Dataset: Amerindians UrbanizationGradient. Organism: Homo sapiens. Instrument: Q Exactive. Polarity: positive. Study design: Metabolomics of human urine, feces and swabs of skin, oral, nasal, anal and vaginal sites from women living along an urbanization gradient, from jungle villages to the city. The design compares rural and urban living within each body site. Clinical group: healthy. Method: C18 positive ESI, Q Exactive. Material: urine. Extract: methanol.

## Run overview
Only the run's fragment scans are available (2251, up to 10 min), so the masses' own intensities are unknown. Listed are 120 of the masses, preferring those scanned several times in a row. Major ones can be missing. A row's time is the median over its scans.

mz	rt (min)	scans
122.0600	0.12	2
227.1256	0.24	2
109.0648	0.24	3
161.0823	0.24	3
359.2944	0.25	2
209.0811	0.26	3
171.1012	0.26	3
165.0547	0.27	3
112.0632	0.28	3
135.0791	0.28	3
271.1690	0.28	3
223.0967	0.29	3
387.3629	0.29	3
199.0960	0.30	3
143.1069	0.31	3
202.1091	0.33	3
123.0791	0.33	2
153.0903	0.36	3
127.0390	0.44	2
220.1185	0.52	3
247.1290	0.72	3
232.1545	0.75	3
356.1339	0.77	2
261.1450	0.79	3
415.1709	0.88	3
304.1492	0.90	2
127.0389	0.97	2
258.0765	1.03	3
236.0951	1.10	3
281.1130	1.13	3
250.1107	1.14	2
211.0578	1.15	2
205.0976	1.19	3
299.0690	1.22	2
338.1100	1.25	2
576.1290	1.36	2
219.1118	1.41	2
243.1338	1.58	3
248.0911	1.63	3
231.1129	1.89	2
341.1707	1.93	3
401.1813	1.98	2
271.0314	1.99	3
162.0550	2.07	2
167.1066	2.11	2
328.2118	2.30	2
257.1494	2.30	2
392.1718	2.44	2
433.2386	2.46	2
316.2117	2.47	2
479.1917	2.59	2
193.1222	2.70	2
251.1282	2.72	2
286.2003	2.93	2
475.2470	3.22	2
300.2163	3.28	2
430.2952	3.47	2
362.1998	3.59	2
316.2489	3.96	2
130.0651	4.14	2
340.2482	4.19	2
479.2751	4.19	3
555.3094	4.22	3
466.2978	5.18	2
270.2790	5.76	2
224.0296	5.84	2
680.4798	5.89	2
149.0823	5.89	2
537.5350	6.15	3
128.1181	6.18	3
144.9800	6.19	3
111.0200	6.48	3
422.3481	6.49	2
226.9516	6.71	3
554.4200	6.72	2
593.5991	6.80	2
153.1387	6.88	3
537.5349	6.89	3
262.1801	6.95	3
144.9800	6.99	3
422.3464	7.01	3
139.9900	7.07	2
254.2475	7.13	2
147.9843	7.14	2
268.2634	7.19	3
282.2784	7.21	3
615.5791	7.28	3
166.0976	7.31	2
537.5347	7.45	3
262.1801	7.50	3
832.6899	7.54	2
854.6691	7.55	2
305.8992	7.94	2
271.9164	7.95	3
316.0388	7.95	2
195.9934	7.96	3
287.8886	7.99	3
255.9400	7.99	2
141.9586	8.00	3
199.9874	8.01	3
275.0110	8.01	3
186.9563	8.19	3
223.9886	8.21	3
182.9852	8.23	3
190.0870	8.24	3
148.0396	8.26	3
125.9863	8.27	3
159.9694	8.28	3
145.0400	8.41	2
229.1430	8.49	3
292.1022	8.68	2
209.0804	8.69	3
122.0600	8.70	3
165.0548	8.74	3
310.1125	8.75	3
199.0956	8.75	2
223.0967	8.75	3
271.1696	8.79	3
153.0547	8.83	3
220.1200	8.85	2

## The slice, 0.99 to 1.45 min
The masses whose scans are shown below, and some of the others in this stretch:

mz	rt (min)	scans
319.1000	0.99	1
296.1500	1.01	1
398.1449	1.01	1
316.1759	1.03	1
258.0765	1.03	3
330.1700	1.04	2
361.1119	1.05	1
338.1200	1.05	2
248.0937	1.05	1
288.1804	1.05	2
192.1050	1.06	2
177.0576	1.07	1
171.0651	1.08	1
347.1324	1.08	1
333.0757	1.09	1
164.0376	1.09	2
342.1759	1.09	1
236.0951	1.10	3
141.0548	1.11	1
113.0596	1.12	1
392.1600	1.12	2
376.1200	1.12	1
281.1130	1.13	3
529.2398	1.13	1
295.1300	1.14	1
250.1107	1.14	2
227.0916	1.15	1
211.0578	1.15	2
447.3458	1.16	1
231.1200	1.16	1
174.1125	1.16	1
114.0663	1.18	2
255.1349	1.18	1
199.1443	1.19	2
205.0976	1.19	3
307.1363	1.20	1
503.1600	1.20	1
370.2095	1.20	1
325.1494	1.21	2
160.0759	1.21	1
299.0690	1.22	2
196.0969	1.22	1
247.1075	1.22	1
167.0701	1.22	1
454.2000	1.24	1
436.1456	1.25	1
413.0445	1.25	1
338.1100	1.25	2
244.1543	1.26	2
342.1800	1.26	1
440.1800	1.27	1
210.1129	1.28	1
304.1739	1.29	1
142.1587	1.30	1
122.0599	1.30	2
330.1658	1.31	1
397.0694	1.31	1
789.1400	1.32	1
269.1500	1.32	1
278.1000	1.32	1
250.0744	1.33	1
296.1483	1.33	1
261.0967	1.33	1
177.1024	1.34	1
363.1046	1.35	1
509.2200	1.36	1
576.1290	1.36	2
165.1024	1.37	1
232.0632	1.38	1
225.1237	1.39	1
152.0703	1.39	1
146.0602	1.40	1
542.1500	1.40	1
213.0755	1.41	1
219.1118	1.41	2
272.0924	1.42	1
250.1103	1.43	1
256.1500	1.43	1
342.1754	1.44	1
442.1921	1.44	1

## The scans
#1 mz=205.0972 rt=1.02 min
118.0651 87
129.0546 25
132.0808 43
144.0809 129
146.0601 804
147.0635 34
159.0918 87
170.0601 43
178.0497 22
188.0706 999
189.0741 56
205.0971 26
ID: Tryptophan, C11H12N2O2, [M+H]+, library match (level 2). SMILES NC(Cc1c[nH]c2ccccc12)C(=O)O The spectrum does not separate it from O=C(O)CNCc1c[nH]c2ccccc12.
Fragment ions:
  205.0971 precursor
  188.0706 C11H10NO2+ (NH3 lost)
  170.0601 C11H8NO+ (H2O + NH3 lost)
  159.0918 C10H11N2+ (CH2O2 lost)
  146.0601 C9H8NO+ (C2H5NO lost)
  144.0809 C10H10N+ (CH3NO2 lost)
  132.0808 C9H10N+ (C2H3NO2 lost)
  118.0651 C8H8N+ (C3H5NO2 lost)

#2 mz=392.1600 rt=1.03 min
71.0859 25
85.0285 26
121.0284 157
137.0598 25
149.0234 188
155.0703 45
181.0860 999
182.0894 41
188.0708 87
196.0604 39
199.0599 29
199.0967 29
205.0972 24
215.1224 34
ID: Ion formula probably C22H22N3O4+. Another ion of the same compound would help confirm this.
Fragment ions:
  188.0708 C11H10NO2+
  181.0860 C10H13O3+
  155.0703 C8H11O3+
  149.0234 C8H5O3+
  121.0284 C7H5O2+

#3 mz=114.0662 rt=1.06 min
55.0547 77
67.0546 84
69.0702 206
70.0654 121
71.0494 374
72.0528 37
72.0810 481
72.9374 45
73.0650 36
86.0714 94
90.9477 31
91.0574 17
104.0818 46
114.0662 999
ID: Ion formula probably C4H8N3O+. This scan alone may not settle the call.

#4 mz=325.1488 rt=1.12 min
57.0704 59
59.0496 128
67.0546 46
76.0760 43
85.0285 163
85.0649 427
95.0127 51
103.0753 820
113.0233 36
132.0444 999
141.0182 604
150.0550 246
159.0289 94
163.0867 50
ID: Likely formula C13H24O9 ([M+H]+, ion C13H25O9+).
Fragment ions:
  159.0289 C6H7O5+
  141.0182 C6H5O4+
  103.0753 C5H11O2+
  95.0127 C5H3O2+
  85.0649 C5H9O+
  85.0285 C4H5O2+
  67.0546 C5H7+
  59.0496 C3H7O+
  57.0704 C4H9+

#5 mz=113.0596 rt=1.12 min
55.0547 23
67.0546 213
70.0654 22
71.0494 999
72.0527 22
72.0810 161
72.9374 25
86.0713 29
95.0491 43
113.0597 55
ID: Likely formula C6H8O2 ([M+H]+, ion C6H9O2+).
Fragment ions:
  113.0597 precursor
  95.0491 C6H7O+ (H2O lost)
  71.0494 C4H7O+ (C2H2O lost)
  67.0546 C5H7+ (CH2O2 lost)

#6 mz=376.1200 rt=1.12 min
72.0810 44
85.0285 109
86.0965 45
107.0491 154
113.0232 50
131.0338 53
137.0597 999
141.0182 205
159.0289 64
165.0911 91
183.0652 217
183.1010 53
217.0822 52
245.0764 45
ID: Small ions: 113.0232 C5H5O3+, 107.0491 C7H7O+, 85.0285 C4H5O2+.

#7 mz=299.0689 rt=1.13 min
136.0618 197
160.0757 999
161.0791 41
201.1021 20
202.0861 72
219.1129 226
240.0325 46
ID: Tentatively CC(=O)NCCc1c[nH]c2ccc(OS(=O)(=O)O)cc12 (C12H14N2O5S, [M+H]+).
Ranked candidates for C12H14N2O5S [M+H]+:
  CC(=O)NCCc1c[nH]c2ccc(OS(=O)(=O)O)cc12: 0.57
  other: 0.43
Fragment ions:
  240.0325 C10H10NO4S+ (C2H5NO lost)
  219.1129 C12H15N2O2+ (SO3 lost)
  202.0861 C12H12NO2+ (H3NO3S lost)
  160.0757 C10H10NO+

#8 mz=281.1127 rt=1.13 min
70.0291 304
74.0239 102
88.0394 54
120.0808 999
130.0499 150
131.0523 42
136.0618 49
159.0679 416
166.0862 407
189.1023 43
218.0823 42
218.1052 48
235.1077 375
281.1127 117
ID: [M+H]+ of C13H16N2O5; a weak lead is Asp-Phe, NC(CC(=O)O)C(=O)NC(Cc1ccccc1)C(=O)O or something close to it.
Fragment ions:
  281.1127 precursor
  235.1077 C12H15N2O3+ (CH2O2 lost)
  218.0823 C12H12NO3+ (CH5NO2 lost)
  189.1023 C11H13N2O+ (C2H4O4 lost)
  166.0862 C9H12NO2+
  159.0679 C10H9NO+•
  130.0499 C5H8NO3+
  120.0808 C8H10N+
  88.0394 C3H6NO2+
  74.0239 C2H4NO2+
  70.0291 C3H4NO+

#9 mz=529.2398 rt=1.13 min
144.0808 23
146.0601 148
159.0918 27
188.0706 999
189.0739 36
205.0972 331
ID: Tentative formulas, best first: C25H41N2O6S2+, score 0.12.

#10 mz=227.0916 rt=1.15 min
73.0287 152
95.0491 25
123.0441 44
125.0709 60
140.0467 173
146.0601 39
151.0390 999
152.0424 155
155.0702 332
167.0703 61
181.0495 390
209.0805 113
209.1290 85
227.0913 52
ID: Likely formula C11H14O5 ([M+H]+, ion C11H15O5+).
Fragment ions:
  227.0913 precursor
  209.0805 C11H13O4+ (H2O lost)
  181.0495 C9H9O4+ (C2H6O lost)
  167.0703 C9H11O3+ (C2H4O2 lost)
  155.0702 C8H11O3+ (C3H4O2 lost)
  151.0390 C8H7O3+ (C3H8O2 lost)
  140.0467 C7H8O3+•
  123.0441 C7H7O2+
  73.0287 C3H5O2+

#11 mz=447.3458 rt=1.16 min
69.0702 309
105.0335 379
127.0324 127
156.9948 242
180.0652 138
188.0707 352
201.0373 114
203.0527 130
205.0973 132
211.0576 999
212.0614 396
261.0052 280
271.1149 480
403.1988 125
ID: Ion formula probably C28H47O4+. This scan alone may not settle the call. Some main peaks are unassigned, so the spectrum may be mixed.

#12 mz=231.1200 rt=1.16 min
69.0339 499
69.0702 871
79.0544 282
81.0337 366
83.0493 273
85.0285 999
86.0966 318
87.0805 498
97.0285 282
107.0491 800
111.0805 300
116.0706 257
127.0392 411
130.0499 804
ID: Small ions: 87.0805 C5H11O+, 86.0966 C5H12N+, 79.0544 C6H7+, 69.0702 C5H9+.

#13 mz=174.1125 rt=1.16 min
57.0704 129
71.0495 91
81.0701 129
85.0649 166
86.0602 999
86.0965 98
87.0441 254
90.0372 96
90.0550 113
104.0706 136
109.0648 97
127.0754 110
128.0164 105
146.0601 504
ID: Likely formula C8H15NO3 ([M+H]+, ion C8H16NO3+).
Fragment ions:
  127.0754 C7H11O2+ (CH5NO lost)
  109.0648 C7H9O+
  104.0706 C4H10NO2+ (C4H6O lost)
  90.0550 C3H8NO2+ (C5H8O lost)
  87.0441 C4H7O2+ (C4H9NO lost)
  86.0965 C5H12N+ (C3H4O3 lost)
  86.0602 C4H8NO+ (C4H8O2 lost)
  85.0649 C5H9O+ (C3H7NO2 lost)
  81.0701 C6H9+ (C2H7NO3 lost)
  71.0495 C4H7O+
  57.0704 C4H9+

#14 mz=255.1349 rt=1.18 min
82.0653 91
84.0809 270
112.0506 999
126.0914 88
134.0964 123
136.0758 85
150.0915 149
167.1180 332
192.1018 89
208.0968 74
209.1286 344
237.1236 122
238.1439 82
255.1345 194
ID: Ion formula probably C12H19N2O4+.
Ranked candidates for C12H18N2O4 [M+H]+:
  2-acetamido-6-(5-oxo-2H-pyrrol-1-yl)hexanoic acid, CC(=O)NC(CCCCN1CC=CC1=O)C(=O)O: 0.08
  pyrraline, NC(CCCCn1c(C=O)ccc1CO)C(=O)O: 0.04
  CC#CC(=O)NCCCCC(NC(C)=O)C(=O)O (in silico): 0.04
  other: 0.84
Fragment ions:
  255.1345 precursor
  237.1236 C12H17N2O3+ (H2O lost)
  209.1286 C11H17N2O2+ (CH2O2 lost)
  208.0968 C11H14NO3+ (CH5NO lost)
  192.1018 C11H14NO2+ (CH5NO2 lost)
  167.1180 C9H15N2O+ (C3H4O3 lost)
  150.0915 C9H12NO+
  136.0758 C8H10NO+
  134.0964 C9H12N+
  126.0914 C7H12NO+
  84.0809 C5H10N+
  82.0653 C5H8N+

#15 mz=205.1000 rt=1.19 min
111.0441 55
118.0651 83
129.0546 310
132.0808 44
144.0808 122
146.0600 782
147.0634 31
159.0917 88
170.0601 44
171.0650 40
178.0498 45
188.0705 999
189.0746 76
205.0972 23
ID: Likely formula C11H12N2O2 ([M+H]+, ion C11H13N2O2+).
Fragment ions:
  205.0972 precursor
  188.0705 C11H10NO2+ (NH3 lost)
  170.0601 C11H8NO+ (H2O + NH3 lost)
  159.0917 C10H11N2+ (CH2O2 lost)
  146.0600 C9H8NO+ (C2H5NO lost)
  144.0808 C10H10N+ (CH3NO2 lost)
  132.0808 C9H10N+ (C2H3NO2 lost)
  118.0651 C8H8N+ (C3H5NO2 lost)
  111.0441 C6H7O2+ (C5H6N2 lost)

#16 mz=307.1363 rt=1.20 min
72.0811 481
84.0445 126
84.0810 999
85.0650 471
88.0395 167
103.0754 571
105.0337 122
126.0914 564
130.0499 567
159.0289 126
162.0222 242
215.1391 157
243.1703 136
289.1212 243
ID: Small ions: 130.0499 C5H8NO3+, 126.0914 C7H12NO+, 103.0754 C5H11O2+, 88.0395 C3H6NO2+, 85.0650 C5H9O+, 84.0810 C5H10N+, 84.0445 C4H6NO+, 72.0811 C4H10N+.

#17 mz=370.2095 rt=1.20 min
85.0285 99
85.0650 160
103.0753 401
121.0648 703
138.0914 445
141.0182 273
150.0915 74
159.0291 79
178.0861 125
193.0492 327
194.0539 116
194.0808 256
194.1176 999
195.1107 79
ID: Small ions: 150.0915 C9H12NO+, 138.0914 C8H12NO+, 121.0648 C8H9O+, 103.0753 C5H11O2+, 85.0650 C5H9O+, 85.0285 C4H5O2+.

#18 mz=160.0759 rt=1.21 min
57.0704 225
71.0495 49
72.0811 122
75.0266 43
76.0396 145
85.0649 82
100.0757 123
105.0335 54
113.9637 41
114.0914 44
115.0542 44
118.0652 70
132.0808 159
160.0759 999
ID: Ion formula probably C10H10NO+. This spectrum alone may not be enough to confirm it.

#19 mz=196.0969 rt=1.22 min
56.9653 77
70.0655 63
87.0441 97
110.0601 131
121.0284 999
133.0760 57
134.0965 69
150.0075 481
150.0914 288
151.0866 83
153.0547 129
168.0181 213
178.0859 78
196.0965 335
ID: Likely formula C10H13NO3 ([M+H]+, ion C10H14NO3+).
Fragment ions:
  196.0965 precursor
  178.0859 C10H12NO2+ (H2O lost)
  153.0547 C8H9O3+ (C2H5N lost)
  150.0914 C9H12NO+ (CH2O2 lost)
  134.0965 C9H12N+ (CH2O3 lost)
  121.0284 C7H5O2+ (C3H9NO lost)
  110.0601 C6H8NO+ (C4H6O2 lost)
  87.0441 C4H7O2+
  70.0655 C4H8N+

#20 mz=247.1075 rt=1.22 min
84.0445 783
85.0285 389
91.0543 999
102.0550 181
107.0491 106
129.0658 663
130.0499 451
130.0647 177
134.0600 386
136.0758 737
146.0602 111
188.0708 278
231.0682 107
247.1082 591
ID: Tentatively Antineoplaston A10, O=C1CCC(NC(=O)Cc2ccccc2)C(=O)N1 (C13H14N2O3, [M+H]+).
Ranked candidates:
  Antineoplaston A10, O=C1CCC(NC(=O)Cc2ccccc2)C(=O)N1 as [M+H]+: 0.53
  Phenylacetylglutamine, NC(=O)CCC(NC(=O)Cc1ccccc1)C(=O)O as [M+H-H2O]+: 0.41
  other: 0.06
Fragment ions:
  247.1082 precursor
  188.0708 C11H10NO2+ (C2H5NO lost)
  146.0602 C9H8NO+
  136.0758 C8H10NO+
  134.0600 C8H8NO+
  130.0647 C9H8N+
  130.0499 C5H8NO3+
  129.0658 C5H9N2O2+
  107.0491 C7H7O+
  102.0550 C4H8NO2+
  91.0543 C7H7+
  85.0285 C4H5O2+
  84.0445 C4H6NO+

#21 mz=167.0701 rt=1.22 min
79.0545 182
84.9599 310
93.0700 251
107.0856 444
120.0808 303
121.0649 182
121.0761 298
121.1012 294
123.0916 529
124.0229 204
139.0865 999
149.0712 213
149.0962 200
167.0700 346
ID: Losses from the precursor: CH2O2 to 121.0649, C2H2O3 to 93.0700. Small ions: 121.0761 C7H9N2+, 121.0649 C8H9O+, 107.0856 C8H11+, 93.0700 C7H9+, 79.0545 C6H7+.

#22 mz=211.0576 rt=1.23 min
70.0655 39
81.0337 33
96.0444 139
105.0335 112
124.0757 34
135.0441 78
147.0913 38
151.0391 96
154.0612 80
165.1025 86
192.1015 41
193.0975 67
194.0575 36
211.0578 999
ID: Small ions: 154.0612 C6H8N3O2+, 81.0337 C5H5O+.

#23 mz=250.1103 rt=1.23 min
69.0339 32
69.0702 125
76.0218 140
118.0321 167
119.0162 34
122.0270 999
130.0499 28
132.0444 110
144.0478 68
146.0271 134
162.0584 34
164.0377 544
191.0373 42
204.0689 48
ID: Ion formula probably C10H20NO4S+. This scan alone may not settle the call.
Fragment ions:
  204.0689 C8H14NO3S+ (C2H6O lost)
  191.0373 C7H11O4S+ (C3H9N lost)
  164.0377 C5H10NO3S+ (C5H10O lost)
  146.0271 C5H8NO2S+
  144.0478 C6H10NOS+
  132.0444 C8H6NO+
  122.0270 C3H8NO2S+
  118.0321 C4H8NOS+
  76.0218 C2H6NS+
  69.0702 C5H9+

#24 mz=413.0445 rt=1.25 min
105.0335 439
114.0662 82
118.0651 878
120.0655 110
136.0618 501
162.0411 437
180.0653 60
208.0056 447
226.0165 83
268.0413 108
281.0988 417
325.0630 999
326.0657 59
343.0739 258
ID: Small ions: 162.0411 C6H4N5O+, 136.0618 C5H6N5+, 120.0655 C4H10NO3+, 118.0651 C8H8N+, 114.0662 C4H8N3O+.

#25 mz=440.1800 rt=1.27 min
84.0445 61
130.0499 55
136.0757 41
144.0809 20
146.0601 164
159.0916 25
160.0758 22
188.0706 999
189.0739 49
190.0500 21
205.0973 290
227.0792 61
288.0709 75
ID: Small ions: 130.0499 C5H8NO3+, 84.0445 C4H6NO+.

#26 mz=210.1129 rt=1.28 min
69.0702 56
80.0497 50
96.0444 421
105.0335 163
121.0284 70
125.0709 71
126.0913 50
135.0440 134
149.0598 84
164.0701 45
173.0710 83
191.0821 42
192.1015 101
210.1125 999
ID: Composition C11H16NO3+; not identified further.
Fragment ions:
  210.1125 precursor
  192.1015 C11H14NO2+ (H2O lost)
  164.0701 C9H10NO2+ (C2H6O lost)
  149.0598 C9H9O2+ (C2H7NO lost)
  135.0440 C8H7O2+ (C3H9NO lost)
  126.0913 C7H12NO+ (C4H4O2 lost)
  121.0284 C7H5O2+ (C4H11NO lost)
  105.0335 C7H5O+
  96.0444 C5H6NO+
  80.0497 C5H6N+
  69.0702 C5H9+

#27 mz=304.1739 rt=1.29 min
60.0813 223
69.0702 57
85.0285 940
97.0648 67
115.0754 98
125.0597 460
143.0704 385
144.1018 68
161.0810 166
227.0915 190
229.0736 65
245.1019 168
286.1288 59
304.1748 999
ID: acylcarnitine; CAR 7:1;O2; C14H25NO6; [M+H]+.
Fragment ions:
  304.1748 precursor
  245.1019 C11H17O6+ (C3H9N lost)
  227.0915 C11H15O5+
  161.0810 C7H13O4+
  144.1018 C7H14NO2+
  143.0704 C7H11O3+
  125.0597 C7H9O2+
  115.0754 C6H11O2+
  97.0648 C6H9O+
  85.0285 C4H5O2+
  69.0702 C5H9+
  60.0813 C3H10N+

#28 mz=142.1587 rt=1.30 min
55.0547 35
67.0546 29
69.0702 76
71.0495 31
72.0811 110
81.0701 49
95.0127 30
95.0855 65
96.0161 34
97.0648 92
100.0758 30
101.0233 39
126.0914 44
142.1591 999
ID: Composition C9H20N+; not identified further.

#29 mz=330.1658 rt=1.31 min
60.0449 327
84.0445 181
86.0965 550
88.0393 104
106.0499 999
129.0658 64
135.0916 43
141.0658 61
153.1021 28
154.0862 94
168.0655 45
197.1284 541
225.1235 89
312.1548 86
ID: Composition C14H24N3O6+; not identified further.
Ranked candidates:
  Glu-Leu-Ser, CC(C)CC(NC(=O)C(N)CCC(=O)O)C(=O)NC(CO)C(=O)O as [M+H-H2O]+: 0.12
  CC(C)CC(NC(=O)C1CCC(=O)N1)C(=O)NC(CO)C(=O)O as [M+H]+ (in silico): 0.07
  Glu-Ile-Ser, CCC(C)C(NC(=O)C(N)CCC(=O)O)C(=O)NC(CO)C(=O)O as [M+H-H2O]+: 0.04
  other: 0.77
Fragment ions:
  312.1548 C14H22N3O5+ (H2O lost)
  225.1235 C11H17N2O3+
  197.1284 C10H17N2O2+
  168.0655 C8H10NO3+
  154.0862 C8H12NO2+
  141.0658 C6H9N2O2+
  135.0916 C8H11N2+
  129.0658 C5H9N2O2+
  106.0499 C3H8NO3+
  88.0393 C3H6NO2+
  86.0965 C5H12N+
  84.0445 C4H6NO+
  60.0449 C2H6NO+

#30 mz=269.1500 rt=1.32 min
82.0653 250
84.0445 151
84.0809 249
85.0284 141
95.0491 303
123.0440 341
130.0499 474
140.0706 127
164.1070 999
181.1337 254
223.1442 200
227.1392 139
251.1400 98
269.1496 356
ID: Likely formula C13H20N2O4 ([M+H]+, ion C13H21N2O4+). Class: Carboxylic acids and derivatives.
Fragment ions:
  269.1496 precursor
  251.1400 C13H19N2O3+ (H2O lost)
  227.1392 C11H19N2O3+ (C2H2O lost)
  223.1442 C12H19N2O2+ (CH2O2 lost)
  181.1337 C10H17N2O+ (C3H4O3 lost)
  164.1070 C10H14NO+
  140.0706 C7H10NO2+
  130.0499 C5H8NO3+
  123.0440 C7H7O2+
  95.0491 C6H7O+
  85.0284 C4H5O2+
  84.0809 C5H10N+
  84.0445 C4H6NO+
  82.0653 C5H8N+

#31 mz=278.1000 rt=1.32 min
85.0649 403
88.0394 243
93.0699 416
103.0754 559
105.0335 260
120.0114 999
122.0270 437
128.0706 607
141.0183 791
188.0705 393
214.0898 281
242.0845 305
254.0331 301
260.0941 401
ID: Ion formula probably C12H17NNaO5+. Another ion of the same compound would help confirm this.
Fragment ions:
  188.0705 C11H10NO2+
  141.0183 C6H5O4+
  128.0706 C6H10NO2+
  105.0335 C7H5O+
  103.0754 C5H11O2+
  93.0699 C7H9+
  88.0394 C3H6NO2+
  85.0649 C5H9O+

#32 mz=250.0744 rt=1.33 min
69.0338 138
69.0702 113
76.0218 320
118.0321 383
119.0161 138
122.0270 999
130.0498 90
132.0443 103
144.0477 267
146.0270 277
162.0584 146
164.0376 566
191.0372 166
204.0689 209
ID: Likely formula C9H15NO5S ([M+H]+, ion C9H16NO5S+).
Ranked candidates for C9H15NO5S [M+H]+:
  3-[(2R)-2-acetamido-2-carboxyethyl]sulfanylbutanoic acid, CC(=O)NC(CSC(C)CC(=O)O)C(=O)O: 0.35
  CC(=O)NC(CSCC(C)C(=O)O)C(=O)O: 0.11
  other: 0.54
Fragment ions:
  204.0689 C8H14NO3S+ (CH2O2 lost)
  191.0372 C7H11O4S+ (C2H5NO lost)
  164.0376 C5H10NO3S+ (C4H6O2 lost)
  162.0584 C6H12NO2S+ (C3H4O3 lost)
  146.0270 C5H8NO2S+
  144.0477 C6H10NOS+
  132.0443 C8H6NO+
  130.0498 C5H8NO3+
  122.0270 C3H8NO2S+
  119.0161 C4H7O2S+
  118.0321 C4H8NOS+
  76.0218 C2H6NS+
  69.0702 C5H9+
  69.0338 C4H5O+

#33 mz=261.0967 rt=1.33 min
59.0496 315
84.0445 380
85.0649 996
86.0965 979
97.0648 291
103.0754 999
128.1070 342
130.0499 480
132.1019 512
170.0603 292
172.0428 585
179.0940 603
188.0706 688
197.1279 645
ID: Losses from the precursor: C6H8O6 to 85.0649. Small ions: 130.0499 C5H8NO3+, 103.0754 C5H11O2+, 97.0648 C6H9O+, 86.0965 C5H12N+, 85.0649 C5H9O+, 84.0445 C4H6NO+, 59.0496 C3H7O+.

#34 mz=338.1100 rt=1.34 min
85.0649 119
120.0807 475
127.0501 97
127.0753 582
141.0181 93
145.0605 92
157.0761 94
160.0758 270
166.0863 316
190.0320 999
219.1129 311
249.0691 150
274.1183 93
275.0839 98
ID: Small ions: 157.0761 C10H9N2+, 145.0605 C5H9N2O3+, 127.0501 C5H7N2O2+, 120.0807 C8H10N+, 85.0649 C5H9O+.

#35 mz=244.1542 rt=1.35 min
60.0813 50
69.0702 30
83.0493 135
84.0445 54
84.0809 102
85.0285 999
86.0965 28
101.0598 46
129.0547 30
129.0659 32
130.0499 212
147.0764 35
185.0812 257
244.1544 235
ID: [M+H]+ of CAR 5:1, C12H21NO4 (rule-based lipid annotation).
Fragment ions:
  244.1544 precursor
  185.0812 C9H13O4+ (C3H9N lost)
  130.0499 C5H8NO3+
  101.0598 C5H9O2+
  85.0285 C4H5O2+
  84.0809 C5H10N+
  84.0445 C4H6NO+
  83.0493 C5H7O+
  60.0813 C3H10N+

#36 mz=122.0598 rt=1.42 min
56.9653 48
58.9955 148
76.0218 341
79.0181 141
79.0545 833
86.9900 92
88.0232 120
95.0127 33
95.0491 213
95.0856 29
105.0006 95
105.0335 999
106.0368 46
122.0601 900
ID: Composition C7H8NO+; not identified further. Class: Benzene and substituted derivatives.
Fragment ions:
  122.0601 precursor
  105.0335 C7H5O+ (NH3 lost)
  95.0491 C6H7O+ (HCN lost)
  79.0545 C6H7+ (HNCO lost)
  79.0181 C5H3O+ (C2H5N lost)

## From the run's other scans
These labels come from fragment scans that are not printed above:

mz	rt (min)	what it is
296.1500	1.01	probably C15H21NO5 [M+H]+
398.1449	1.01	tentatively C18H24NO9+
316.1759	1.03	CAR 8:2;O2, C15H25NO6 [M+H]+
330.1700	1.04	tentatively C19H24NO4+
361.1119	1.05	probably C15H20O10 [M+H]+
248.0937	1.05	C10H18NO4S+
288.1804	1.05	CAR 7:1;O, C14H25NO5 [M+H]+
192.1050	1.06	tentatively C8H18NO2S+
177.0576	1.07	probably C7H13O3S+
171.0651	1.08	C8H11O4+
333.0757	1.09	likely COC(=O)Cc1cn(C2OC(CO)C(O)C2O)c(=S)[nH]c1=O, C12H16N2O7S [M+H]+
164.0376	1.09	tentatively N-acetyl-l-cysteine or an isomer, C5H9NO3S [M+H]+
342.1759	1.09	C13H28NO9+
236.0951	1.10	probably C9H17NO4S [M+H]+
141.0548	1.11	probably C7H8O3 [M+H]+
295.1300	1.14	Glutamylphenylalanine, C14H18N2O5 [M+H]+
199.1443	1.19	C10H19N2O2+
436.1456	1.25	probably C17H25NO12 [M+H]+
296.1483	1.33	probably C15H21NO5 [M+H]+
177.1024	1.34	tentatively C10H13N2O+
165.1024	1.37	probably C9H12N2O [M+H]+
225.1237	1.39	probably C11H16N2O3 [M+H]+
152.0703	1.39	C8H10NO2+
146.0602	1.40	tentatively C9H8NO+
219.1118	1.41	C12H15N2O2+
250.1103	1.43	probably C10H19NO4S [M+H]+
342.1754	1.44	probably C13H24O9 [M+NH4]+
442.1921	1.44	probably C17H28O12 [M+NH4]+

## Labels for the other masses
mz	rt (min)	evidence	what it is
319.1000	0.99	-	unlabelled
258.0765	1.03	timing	probably [M+Na]+ of the molecule that gives 236.0951 (C9H17NO4S)
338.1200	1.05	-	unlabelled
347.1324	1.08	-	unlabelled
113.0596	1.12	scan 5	probably C6H8O2 [M+H]+
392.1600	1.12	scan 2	tentatively C22H22N3O4+
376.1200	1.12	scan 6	unlabelled
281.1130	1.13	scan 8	tentatively Asp-Phe or an isomer, C13H16N2O5 [M+H]+
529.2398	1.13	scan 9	unlabelled
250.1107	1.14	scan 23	tentatively C10H20NO4S+
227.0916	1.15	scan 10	probably C11H14O5 [M+H]+
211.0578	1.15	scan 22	unlabelled
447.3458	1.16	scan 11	tentatively C28H47O4+ (the spectrum may be mixed)
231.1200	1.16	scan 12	unlabelled
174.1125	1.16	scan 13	probably C8H15NO3 [M+H]+
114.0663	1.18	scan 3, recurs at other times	tentatively C4H8N3O+ (perhaps background, or a peak's tail)
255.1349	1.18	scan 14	tentatively C12H19N2O4+
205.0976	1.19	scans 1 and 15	putatively Tryptophan or an isomer, C11H12N2O2 [M+H]+
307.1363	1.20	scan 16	unlabelled
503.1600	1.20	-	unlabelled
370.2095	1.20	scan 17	unlabelled
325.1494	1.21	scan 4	probably C13H24O9 [M+H]+
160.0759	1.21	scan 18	tentatively C10H10NO+
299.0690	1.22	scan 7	tentatively CC(=O)NCCc1c[nH]c2ccc(OS(=O)(=O)O)cc12, C12H14N2O5S [M+H]+
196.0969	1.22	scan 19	probably C10H13NO3 [M+H]+
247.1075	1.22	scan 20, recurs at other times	tentatively Antineoplaston A10, C13H14N2O3 [M+H]+ (perhaps background, or a peak's tail)
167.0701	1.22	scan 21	unlabelled
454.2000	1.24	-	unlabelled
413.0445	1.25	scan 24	unlabelled
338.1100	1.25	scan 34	unlabelled
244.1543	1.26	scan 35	CAR 5:1, C12H21NO4 [M+H]+
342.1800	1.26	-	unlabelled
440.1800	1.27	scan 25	unlabelled
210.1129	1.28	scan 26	C11H16NO3+
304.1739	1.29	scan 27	CAR 7:1;O2, C14H25NO6 [M+H]+
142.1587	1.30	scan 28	probably C9H20N+
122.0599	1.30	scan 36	C7H8NO+
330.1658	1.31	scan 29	C14H24N3O6+
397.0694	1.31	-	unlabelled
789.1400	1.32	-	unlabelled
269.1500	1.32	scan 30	probably C13H20N2O4 [M+H]+
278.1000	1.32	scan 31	tentatively C12H17NNaO5+
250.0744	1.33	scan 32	probably C9H15NO5S [M+H]+
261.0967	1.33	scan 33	unlabelled
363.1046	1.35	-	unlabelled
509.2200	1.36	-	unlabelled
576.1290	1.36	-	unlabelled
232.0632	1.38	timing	probably [M+H-H2O]+ of the molecule that gives 250.0744 (C9H15NO5S)
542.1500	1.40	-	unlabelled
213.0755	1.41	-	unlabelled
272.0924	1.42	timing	probably [M+Na]+ of the molecule that gives 250.1103 (C10H19NO4S)
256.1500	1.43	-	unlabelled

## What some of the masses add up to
- At 1.10 min, 2 masses probably come from one molecule, C9H17NO4S: 236.0951 [M+H]+ and 258.0765 [M+Na]+.
- At 1.33 min, 2 masses probably come from one molecule, C9H15NO5S: 250.0744 [M+H]+ and 232.0632 [M+H-H2O]+.
- At 1.43 min, 2 masses probably come from one molecule, C10H19NO4S: 250.1103 [M+H]+ and 272.0924 [M+Na]+.